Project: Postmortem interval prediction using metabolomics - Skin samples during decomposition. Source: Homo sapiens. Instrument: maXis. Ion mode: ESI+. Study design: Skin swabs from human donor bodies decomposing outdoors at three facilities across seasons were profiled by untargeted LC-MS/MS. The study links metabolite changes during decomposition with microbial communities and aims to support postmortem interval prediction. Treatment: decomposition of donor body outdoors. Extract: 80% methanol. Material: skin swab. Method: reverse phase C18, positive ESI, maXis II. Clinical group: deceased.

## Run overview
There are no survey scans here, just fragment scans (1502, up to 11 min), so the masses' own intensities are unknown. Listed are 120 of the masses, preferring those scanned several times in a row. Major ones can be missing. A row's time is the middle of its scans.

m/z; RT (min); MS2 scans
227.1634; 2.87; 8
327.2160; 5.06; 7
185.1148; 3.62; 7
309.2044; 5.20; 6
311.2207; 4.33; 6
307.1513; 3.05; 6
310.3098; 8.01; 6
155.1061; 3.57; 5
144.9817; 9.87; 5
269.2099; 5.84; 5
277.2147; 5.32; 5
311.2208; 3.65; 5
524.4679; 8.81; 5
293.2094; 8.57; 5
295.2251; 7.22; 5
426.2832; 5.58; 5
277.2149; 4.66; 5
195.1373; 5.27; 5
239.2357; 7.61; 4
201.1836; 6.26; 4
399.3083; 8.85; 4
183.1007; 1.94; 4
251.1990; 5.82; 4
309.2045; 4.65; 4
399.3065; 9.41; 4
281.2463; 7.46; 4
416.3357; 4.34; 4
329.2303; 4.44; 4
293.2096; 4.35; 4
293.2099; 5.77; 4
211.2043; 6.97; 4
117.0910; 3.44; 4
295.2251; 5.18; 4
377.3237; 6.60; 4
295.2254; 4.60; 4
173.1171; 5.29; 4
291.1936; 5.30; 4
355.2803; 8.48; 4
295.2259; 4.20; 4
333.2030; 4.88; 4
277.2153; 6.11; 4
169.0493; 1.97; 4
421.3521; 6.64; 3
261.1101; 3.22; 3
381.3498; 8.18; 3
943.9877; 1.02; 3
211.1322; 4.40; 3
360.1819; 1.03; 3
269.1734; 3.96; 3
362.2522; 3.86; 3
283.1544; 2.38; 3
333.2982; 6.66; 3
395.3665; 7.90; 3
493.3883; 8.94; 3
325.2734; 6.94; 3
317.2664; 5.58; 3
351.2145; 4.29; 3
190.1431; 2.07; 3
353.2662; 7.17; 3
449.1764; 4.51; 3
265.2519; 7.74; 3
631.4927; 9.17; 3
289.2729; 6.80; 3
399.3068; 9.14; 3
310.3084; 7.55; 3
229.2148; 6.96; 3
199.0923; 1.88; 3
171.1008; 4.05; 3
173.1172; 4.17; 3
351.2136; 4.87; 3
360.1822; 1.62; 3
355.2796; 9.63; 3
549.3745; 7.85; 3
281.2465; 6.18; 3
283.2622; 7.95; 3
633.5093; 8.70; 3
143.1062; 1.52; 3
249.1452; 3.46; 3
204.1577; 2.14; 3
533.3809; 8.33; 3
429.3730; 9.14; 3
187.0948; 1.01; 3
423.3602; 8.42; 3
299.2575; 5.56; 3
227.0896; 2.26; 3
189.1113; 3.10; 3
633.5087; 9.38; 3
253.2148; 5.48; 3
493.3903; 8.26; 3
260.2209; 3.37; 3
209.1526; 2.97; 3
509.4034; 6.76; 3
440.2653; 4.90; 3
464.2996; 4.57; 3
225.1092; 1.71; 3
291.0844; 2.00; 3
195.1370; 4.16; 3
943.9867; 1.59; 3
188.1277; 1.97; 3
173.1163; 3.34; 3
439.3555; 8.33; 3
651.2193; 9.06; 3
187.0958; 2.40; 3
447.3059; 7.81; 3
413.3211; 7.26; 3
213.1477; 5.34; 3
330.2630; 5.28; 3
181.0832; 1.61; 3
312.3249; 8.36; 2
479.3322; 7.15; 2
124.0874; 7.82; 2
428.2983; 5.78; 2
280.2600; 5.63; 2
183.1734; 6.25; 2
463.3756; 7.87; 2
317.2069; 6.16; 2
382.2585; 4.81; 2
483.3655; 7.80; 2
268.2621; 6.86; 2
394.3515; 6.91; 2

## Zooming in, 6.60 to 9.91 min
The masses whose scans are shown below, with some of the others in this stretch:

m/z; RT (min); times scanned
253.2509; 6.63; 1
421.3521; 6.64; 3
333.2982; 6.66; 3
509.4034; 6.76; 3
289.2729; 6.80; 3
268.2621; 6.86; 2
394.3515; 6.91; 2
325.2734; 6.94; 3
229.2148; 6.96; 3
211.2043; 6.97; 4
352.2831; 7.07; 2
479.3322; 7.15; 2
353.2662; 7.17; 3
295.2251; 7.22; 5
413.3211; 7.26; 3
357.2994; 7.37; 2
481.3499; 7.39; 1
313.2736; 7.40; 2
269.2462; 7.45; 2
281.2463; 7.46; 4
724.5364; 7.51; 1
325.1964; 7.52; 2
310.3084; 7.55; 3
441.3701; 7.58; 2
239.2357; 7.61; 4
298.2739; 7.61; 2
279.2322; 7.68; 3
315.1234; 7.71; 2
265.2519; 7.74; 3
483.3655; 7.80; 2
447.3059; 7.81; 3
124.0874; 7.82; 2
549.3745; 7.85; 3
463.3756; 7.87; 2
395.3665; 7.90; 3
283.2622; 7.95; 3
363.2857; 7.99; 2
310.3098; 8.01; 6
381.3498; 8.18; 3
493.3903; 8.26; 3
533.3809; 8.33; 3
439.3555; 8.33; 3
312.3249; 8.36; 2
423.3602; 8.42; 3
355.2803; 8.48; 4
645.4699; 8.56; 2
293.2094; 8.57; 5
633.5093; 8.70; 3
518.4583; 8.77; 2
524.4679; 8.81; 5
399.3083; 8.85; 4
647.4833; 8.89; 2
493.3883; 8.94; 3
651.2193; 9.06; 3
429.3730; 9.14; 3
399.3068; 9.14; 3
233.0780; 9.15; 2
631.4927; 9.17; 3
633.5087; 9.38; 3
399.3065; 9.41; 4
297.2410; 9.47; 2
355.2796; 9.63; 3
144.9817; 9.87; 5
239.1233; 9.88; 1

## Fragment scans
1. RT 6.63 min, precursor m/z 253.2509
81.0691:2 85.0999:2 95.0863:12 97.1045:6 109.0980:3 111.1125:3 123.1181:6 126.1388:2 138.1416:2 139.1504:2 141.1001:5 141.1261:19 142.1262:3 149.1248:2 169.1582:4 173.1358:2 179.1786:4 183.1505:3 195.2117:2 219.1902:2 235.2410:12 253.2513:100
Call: Best ion formula, uncertain: C17H33O+.
Peak formulas, by exact mass:
81.0691 = C6H9+
85.0999 = C6H13+
95.0863 = C7H11+
123.1181 = C9H15+
141.1261 = C9H17O+
169.1582 = C11H21O+ (C6H12 lost)
179.1786 = C13H23+ (C4H10O lost)
195.2117 = C14H27+ (C3H6O lost)
235.2410 = C17H31+ (H2O lost)
253.2513 = C17H33O+ (precursor)

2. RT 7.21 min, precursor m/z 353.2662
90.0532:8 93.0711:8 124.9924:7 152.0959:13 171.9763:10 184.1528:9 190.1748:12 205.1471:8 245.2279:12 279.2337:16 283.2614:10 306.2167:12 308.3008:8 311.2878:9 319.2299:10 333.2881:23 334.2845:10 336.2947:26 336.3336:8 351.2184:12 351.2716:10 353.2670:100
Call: The ion is C19H38NaO4+. Another ion of the same compound would help confirm this.

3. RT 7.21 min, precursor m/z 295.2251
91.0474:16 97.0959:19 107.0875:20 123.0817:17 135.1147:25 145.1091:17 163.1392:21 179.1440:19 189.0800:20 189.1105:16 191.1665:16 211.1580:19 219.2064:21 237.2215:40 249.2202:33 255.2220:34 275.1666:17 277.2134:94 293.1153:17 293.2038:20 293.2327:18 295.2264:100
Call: The ion is C18H31O3+. Some main peaks are unassigned, so the spectrum may be mixed.

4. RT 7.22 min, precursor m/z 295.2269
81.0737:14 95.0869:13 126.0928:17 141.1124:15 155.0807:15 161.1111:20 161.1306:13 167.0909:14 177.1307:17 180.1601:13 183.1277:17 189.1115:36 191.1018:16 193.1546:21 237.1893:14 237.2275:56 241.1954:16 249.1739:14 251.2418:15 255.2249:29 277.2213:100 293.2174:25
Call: Best ion formula, uncertain: C18H31O3+. Some main peaks are unassigned, so the spectrum may be mixed.

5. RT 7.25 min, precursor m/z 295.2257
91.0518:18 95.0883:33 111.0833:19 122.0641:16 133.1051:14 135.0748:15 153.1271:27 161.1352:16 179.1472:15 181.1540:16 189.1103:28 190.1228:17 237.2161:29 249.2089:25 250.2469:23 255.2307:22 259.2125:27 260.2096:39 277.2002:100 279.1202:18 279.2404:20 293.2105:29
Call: The ion is C18H31O3+. This scan alone may not settle the call. Some main peaks are unassigned, so the spectrum may be mixed.

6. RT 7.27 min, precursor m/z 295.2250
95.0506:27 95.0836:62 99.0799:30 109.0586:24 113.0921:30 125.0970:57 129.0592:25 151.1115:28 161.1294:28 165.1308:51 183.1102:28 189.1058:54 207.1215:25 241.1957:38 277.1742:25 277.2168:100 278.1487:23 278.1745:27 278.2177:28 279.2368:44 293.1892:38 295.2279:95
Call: Best ion formula, uncertain: C18H31O3+. Some main peaks are unassigned, so the spectrum may be mixed.

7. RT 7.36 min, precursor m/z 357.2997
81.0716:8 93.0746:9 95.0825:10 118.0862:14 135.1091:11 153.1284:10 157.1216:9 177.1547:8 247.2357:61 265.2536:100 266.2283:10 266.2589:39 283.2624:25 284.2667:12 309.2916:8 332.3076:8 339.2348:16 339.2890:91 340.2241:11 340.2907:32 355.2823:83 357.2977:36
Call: Likely formula C21H40O4 ([M+H]+, ion C21H41O4+).
Peak formulas, by exact mass:
81.0716 = C6H9+
153.1284 = C10H17O+
157.1216 = C9H17O2+
265.2536 = C18H33O+ (C3H8O3 lost)
283.2624 = C18H35O2+ (C3H6O2 lost)
339.2890 = C21H39O3+ (H2O lost)
357.2977 = C21H41O4+ (precursor)

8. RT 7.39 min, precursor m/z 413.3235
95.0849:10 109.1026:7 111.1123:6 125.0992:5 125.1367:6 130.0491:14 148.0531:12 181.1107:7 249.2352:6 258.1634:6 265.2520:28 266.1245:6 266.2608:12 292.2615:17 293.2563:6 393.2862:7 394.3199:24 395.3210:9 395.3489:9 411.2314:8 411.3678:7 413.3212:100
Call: Best ion formula, uncertain: C22H46NaO5+. Another ion of the same compound would help confirm this.

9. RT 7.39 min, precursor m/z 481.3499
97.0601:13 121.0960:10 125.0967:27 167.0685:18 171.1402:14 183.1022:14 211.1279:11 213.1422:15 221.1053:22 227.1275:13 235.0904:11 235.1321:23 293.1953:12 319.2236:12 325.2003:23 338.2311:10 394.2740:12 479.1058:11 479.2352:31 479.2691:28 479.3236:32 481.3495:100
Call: Small ions: 121.0960 C4H13N2O2+.

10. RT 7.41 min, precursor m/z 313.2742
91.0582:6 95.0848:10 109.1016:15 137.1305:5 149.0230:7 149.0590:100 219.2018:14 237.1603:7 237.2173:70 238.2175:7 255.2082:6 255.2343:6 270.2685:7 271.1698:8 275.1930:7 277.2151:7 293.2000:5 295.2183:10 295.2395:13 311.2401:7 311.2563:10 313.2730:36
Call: Best ion formula, uncertain: C19H37O3+.

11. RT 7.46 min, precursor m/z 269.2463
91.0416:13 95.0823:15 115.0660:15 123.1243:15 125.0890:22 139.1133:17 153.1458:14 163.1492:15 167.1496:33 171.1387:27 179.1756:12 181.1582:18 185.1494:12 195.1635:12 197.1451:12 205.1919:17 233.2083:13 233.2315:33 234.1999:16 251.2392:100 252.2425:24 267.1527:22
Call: The ion is C17H33O2+. Some main peaks are unassigned, so the spectrum may be mixed.

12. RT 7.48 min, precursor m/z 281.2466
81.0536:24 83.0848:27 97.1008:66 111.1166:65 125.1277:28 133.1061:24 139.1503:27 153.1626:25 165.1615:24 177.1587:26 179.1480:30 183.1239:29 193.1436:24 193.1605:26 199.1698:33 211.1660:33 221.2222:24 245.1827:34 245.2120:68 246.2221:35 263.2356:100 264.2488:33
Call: Losses from the precursor: H2O to 263.2356. Small ions: 153.1626 C11H21+, 111.1166 C8H15+, 97.1008 C7H13+, 83.0848 C6H11+.

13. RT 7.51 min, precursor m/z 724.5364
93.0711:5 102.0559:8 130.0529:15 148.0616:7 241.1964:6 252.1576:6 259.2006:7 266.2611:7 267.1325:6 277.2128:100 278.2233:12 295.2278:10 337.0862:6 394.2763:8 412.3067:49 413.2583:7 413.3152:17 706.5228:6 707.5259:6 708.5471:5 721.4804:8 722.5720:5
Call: Small ions: 102.0559 C4H8NO2+, 93.0711 C7H9+.

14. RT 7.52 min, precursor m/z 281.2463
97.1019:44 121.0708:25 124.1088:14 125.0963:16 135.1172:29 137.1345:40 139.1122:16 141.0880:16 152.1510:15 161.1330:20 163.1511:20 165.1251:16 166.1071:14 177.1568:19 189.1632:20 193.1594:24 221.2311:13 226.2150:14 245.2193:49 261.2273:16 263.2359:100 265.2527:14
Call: The ion is C18H33O2+. Some main peaks are unassigned, so the spectrum may be mixed.

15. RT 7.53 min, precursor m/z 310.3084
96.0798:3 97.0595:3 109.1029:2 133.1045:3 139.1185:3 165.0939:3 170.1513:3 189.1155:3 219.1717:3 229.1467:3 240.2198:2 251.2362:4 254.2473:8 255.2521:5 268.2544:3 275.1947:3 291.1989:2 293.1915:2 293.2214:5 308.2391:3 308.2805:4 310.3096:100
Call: Losses from the precursor: C4H8 to 254.2473, C3H9N to 251.2362. Small ions: 109.1029 C8H13+.

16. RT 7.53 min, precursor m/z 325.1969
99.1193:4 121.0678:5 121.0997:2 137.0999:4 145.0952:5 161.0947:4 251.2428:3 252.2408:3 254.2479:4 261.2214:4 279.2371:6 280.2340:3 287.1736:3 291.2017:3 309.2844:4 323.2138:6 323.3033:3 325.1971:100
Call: Best ion formula, uncertain: C16H30NaO5+. Another ion of the same compound would help confirm this.

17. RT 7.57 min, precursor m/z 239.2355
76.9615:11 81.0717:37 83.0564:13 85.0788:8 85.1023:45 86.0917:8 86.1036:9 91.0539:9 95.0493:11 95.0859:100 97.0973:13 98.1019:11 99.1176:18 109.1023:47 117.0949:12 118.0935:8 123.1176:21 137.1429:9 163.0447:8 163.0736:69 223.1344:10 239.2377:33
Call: Likely formula C16H32O2 ([M+H-H2O]+, ion C16H31O+). Likely class: Fatty Acyls. This scan alone may not settle the call.
Chance of each structure for C16H32O2 [M+H-H2O]+:
Palmitic acid, CCCCCCCCCCCCCCCC(=O)O (26%)
2,3-dimethyltetradecanoic acid, CCCCCCCCCCCC(C)C(C)C(=O)O (6%)
3,5-dimethyl-tetradecanoic acid, CCCCCCCCCC(C)CC(C)CC(=O)O (3%)
not listed (65%)
Peak formulas, by exact mass:
85.1023 = C6H13+
95.0859 = C7H11+
99.1176 = C7H15+
109.1023 = C8H13+
123.1176 = C9H15+
239.2377 = C16H31O+ (precursor)

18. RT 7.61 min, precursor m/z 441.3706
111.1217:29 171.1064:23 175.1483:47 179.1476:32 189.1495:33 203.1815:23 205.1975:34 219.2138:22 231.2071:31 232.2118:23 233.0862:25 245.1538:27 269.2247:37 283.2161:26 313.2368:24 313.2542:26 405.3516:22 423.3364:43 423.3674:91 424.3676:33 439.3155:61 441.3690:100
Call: Best ion formula, uncertain: C30H49O2+. Some main peaks are unassigned, so the spectrum may be mixed.

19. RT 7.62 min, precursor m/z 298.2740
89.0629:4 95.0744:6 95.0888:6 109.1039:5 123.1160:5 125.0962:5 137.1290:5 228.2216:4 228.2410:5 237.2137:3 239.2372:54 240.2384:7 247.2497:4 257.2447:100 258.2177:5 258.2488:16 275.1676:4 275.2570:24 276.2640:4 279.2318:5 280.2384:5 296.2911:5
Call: The ion is C18H36NO2+. This scan alone may not settle the call.

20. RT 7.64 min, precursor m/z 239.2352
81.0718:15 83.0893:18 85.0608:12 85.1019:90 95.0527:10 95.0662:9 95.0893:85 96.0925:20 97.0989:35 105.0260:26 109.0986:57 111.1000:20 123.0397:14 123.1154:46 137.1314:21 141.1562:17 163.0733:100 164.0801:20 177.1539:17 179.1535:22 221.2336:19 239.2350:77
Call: The ion is C16H31O+. This scan alone may not settle the call. Some main peaks are unassigned, so the spectrum may be mixed.

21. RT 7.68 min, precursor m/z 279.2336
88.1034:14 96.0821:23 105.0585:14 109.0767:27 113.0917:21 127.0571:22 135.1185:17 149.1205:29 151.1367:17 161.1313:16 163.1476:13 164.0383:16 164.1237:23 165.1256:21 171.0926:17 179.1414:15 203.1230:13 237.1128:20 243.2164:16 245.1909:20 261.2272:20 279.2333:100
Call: Best ion formula, uncertain: C18H31O2+. This scan alone may not settle the call.

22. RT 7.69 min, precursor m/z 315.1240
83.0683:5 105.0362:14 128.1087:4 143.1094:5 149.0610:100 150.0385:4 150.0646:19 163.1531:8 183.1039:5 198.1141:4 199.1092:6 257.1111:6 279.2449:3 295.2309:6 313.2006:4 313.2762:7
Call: [M+H]+ of C18H18O5, probably Diethylene glycol dibenzoate, O=C(OCCOCCOC(=O)c1ccccc1)c1ccccc1. This scan alone may not settle the call.
Chance of each structure for C18H18O5 [M+H]+:
Diethylene glycol dibenzoate, O=C(OCCOCCOC(=O)c1ccccc1)c1ccccc1 (85%)
not listed (15%)
Peak formulas, by exact mass:
149.0610 = C9H9O2+

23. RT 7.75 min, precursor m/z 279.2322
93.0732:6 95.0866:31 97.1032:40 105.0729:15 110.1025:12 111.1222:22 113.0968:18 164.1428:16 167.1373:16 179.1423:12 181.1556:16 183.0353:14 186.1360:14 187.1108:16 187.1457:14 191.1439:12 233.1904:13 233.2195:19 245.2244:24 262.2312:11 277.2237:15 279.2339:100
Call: Best ion formula, uncertain: C18H31O2+. This scan alone may not settle the call.

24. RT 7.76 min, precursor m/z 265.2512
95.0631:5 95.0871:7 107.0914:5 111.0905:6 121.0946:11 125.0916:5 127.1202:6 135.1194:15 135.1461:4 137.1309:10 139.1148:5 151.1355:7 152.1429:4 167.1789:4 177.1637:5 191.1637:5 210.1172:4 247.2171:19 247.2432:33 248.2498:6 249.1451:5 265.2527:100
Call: Best ion formula, uncertain: C18H33O+.

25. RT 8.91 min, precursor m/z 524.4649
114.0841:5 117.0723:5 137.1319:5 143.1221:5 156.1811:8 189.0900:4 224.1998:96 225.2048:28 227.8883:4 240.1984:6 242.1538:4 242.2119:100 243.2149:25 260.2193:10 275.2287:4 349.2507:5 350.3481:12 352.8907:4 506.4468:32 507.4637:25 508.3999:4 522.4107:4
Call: The ion is C32H62NO4+.
Peak formulas, by exact mass:
137.1319 = C10H17+
224.1998 = C14H26NO+
240.1984 = C14H26NO2+
242.2119 = C14H28NO2+
260.2193 = C14H30NO3+

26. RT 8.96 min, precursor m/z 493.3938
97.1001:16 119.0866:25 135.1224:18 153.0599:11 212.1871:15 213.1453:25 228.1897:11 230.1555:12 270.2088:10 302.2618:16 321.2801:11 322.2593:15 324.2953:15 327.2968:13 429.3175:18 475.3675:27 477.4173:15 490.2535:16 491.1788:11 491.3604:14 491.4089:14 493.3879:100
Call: Small ions: 97.1001 C7H13+.

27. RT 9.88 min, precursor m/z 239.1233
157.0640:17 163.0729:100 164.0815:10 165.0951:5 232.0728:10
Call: Best ion formula, uncertain: C11H20NaO4+.
Peak formulas, by exact mass:
163.0729 = C8H12NaO2+ (C3H8O2 lost)

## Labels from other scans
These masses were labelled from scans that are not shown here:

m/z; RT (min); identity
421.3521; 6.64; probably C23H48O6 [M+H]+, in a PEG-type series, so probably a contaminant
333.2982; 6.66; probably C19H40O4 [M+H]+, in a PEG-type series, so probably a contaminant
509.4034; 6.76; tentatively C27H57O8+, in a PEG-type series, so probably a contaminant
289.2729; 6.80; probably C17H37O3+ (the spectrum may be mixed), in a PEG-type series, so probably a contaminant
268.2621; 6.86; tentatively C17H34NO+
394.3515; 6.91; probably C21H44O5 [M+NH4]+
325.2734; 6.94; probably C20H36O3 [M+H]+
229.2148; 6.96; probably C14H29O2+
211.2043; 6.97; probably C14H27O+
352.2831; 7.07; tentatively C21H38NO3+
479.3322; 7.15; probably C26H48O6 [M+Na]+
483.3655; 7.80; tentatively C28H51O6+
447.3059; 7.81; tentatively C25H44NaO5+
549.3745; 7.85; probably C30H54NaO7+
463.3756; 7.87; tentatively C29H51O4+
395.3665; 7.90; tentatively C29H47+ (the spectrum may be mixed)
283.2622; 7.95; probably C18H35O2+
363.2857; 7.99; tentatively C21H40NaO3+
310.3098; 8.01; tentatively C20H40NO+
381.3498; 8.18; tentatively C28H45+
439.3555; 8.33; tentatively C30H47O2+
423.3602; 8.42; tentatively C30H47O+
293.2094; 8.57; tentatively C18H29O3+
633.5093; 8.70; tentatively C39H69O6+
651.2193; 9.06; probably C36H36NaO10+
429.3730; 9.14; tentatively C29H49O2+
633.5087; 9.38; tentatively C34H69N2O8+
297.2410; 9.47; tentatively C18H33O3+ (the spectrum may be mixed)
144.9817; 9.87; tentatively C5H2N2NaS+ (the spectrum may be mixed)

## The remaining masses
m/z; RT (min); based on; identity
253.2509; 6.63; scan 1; tentatively C17H33O+
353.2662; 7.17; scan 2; probably C19H38NaO4+
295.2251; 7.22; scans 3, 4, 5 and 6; probably C18H31O3+ (the spectrum may be mixed)
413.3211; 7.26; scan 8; tentatively C22H46NaO5+, in a PEG-type series, so probably a contaminant
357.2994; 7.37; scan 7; probably C21H40O4 [M+H]+
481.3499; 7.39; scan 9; not assigned
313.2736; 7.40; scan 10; tentatively C19H37O3+
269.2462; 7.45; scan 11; probably C17H33O2+ (the spectrum may be mixed)
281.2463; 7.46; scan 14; probably C18H33O2+ (the spectrum may be mixed)
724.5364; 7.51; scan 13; not assigned
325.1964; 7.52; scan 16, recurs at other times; tentatively C16H30NaO5+ (perhaps background, or a peak's tail)
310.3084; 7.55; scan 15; not assigned
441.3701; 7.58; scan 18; tentatively C30H49O2+ (the spectrum may be mixed)
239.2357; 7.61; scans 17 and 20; probably C16H32O2 [M+H-H2O]+
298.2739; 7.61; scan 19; probably C18H36NO2+
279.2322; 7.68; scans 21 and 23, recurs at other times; tentatively C18H31O2+ (perhaps background, or a peak's tail)
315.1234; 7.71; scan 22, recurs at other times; likely Diethylene glycol dibenzoate, C18H18O5 [M+H]+, usually a lab contaminant (perhaps background, or a peak's tail)
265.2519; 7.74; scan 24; tentatively C18H33O+
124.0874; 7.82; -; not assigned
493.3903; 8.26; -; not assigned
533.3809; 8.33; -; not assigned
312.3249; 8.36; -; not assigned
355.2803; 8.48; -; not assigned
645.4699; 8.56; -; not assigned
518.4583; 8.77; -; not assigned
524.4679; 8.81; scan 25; C32H62NO4+
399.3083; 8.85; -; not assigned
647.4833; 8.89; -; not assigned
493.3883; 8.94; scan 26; not assigned
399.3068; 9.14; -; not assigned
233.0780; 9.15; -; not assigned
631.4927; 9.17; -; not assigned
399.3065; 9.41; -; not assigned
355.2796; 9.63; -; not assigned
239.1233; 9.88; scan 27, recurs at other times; tentatively C11H20NaO4+ (perhaps background, or a peak's tail)